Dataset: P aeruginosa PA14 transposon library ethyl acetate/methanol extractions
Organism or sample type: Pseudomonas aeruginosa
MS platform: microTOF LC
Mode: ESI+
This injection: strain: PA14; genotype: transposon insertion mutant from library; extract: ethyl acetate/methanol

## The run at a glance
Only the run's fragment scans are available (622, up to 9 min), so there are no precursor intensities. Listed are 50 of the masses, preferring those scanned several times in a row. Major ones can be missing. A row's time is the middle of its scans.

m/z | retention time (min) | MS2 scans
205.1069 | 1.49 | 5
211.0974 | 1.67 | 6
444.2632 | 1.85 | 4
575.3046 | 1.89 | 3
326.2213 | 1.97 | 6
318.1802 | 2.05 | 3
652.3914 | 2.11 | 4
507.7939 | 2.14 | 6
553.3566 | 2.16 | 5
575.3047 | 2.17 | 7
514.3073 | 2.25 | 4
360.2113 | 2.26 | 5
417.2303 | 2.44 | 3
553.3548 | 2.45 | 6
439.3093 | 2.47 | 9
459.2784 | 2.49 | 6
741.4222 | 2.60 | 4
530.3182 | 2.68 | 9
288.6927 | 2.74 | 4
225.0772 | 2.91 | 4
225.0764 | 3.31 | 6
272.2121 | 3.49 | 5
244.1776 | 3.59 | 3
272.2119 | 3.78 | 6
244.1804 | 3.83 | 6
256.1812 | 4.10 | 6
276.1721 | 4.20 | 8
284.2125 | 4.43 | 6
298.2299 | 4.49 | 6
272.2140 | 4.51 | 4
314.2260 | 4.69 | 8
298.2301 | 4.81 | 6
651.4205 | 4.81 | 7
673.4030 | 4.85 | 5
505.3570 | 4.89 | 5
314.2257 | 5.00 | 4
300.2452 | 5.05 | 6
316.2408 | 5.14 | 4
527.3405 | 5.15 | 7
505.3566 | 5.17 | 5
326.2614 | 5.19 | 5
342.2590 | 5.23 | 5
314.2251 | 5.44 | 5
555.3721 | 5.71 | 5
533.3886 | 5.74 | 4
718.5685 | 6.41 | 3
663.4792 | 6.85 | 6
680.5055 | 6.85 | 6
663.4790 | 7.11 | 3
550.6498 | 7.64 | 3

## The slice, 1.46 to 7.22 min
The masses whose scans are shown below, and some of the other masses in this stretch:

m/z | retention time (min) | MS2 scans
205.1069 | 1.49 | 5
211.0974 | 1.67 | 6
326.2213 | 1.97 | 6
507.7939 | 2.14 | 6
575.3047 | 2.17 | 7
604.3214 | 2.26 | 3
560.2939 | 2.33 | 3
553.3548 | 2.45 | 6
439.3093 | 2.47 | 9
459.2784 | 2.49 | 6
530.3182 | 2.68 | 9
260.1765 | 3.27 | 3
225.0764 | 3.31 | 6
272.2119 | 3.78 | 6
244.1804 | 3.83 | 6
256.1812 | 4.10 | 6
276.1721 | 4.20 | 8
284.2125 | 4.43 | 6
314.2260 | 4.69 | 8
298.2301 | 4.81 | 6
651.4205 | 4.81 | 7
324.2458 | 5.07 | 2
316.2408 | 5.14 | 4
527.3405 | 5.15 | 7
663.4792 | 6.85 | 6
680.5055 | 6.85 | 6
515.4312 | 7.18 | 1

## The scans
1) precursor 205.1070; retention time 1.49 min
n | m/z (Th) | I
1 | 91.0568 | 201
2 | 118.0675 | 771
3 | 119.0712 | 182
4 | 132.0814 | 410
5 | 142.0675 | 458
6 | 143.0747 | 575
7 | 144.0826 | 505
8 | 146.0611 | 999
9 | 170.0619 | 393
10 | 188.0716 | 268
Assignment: Likely calcium adduct ion: CaC6H19N3O2+.

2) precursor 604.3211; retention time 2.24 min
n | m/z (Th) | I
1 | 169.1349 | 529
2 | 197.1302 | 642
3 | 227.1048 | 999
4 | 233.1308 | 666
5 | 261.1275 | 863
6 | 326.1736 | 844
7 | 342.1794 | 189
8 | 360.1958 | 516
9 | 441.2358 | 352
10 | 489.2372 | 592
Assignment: Tentatively CC(C)C(N)C(=O)N1CCCC1C(=O)NC(Cc1ccc(O)cc1)C(=O)N1CCCC1C(=O)NC(CCC(N)=O)C(=O)O or a related isomer (C29H42N6O8, [M+H]+). Likely class: Polypeptides. The selected precursor is its M+1 isotope peak.

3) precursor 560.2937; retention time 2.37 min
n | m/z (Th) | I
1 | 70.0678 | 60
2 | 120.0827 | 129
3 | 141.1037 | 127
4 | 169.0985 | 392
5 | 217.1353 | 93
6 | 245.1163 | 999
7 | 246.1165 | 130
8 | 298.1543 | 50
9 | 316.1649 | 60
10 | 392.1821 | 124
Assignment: C24H42N5O10+; most likely C24H41N5O10 as [M+H]+. No structure assigned. Likely class: Polypeptides. This scan alone may not settle the call.
Peak assignments: m/z 141.1037 C7H13N2O+; m/z 169.0985 C8H13N2O2+; m/z 217.1353 C13H17N2O+; m/z 245.1163 C15H17O3+; m/z 316.1649 C12H22N5O5+
Ranked candidates for C24H41N5O10 [M+H]+: CCC(C)C(NC(=O)C(CCC(=O)O)NC(=O)C(N)C(C)O)C(=O)N1CCCC1C(=O)NC(C(=O)O)C(C)O (in silico) 0.10; CC(C)CC(NC(=O)C(CCC(=O)O)NC(=O)C(N)C(C)O)C(=O)N1CCCC1C(=O)NC(C(=O)O)C(C)O (in silico) 0.06; not listed 0.84

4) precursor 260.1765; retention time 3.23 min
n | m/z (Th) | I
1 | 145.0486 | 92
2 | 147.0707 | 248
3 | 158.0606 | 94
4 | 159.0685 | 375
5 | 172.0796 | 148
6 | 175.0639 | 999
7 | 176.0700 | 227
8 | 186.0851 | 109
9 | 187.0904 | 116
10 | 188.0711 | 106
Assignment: Best ion formula, uncertain: C15H22N3O+. This spectrum alone may not be enough to confirm it.

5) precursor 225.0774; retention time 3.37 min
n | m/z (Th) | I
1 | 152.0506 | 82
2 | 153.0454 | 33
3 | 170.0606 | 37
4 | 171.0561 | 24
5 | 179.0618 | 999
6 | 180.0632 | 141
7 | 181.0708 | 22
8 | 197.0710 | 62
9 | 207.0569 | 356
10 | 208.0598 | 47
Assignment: Best ion formula, uncertain: C12H9N4O+.

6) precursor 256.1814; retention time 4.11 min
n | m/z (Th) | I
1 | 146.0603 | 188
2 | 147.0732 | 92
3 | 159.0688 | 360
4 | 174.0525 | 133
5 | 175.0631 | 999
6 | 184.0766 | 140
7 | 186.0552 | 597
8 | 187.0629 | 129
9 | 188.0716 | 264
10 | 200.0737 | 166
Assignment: Likely calcium adduct ion: CaC12H28N2O+.

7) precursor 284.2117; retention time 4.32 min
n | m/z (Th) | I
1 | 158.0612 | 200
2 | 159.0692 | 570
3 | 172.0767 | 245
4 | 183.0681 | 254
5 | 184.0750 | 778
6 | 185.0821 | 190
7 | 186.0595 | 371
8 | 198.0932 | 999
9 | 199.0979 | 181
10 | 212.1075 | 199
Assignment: Likely calcium adduct ion: CaC14H32N2O+.

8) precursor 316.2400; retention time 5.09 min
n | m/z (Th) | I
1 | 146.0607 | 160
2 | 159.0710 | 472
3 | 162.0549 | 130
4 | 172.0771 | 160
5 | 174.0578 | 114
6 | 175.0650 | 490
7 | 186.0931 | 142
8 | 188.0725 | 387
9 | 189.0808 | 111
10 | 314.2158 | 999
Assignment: Likely calcium adduct ion: CaC15H36N2O2+.

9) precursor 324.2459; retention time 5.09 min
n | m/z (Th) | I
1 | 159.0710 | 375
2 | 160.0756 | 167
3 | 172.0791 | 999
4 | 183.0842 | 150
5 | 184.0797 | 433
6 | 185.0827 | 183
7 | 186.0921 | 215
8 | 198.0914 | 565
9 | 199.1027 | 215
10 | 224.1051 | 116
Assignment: Likely calcium adduct ion: CaC17H36N2O+.

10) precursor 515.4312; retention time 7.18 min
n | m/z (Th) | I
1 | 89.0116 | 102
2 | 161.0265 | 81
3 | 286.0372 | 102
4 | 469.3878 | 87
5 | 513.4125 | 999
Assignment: Best ion formula, uncertain: C30H59O6+.

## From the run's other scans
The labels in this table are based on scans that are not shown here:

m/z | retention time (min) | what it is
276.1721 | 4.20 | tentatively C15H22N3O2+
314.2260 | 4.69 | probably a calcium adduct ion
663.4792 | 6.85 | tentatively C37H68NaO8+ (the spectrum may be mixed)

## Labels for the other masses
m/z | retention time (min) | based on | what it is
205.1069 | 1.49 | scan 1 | probably a calcium adduct ion
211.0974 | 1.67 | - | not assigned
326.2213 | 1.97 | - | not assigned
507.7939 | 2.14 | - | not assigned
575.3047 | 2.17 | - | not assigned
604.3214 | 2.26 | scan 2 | perhaps an isotope peak of C29H43N6O8+
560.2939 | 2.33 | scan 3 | probably C24H41N5O10 [M+H]+
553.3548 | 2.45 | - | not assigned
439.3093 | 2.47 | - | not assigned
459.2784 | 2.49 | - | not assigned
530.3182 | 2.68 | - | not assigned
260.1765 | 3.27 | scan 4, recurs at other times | tentatively C15H22N3O+ (perhaps background, or a peak's tail)
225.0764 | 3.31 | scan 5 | tentatively C12H9N4O+
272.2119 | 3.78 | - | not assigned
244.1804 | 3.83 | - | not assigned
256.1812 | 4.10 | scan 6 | probably a calcium adduct ion
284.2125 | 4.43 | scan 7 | probably a calcium adduct ion
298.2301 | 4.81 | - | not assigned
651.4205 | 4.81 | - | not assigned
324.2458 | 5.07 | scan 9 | probably a calcium adduct ion
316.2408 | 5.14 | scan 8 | probably a calcium adduct ion
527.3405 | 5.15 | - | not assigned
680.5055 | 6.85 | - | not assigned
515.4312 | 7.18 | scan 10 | tentatively C30H59O6+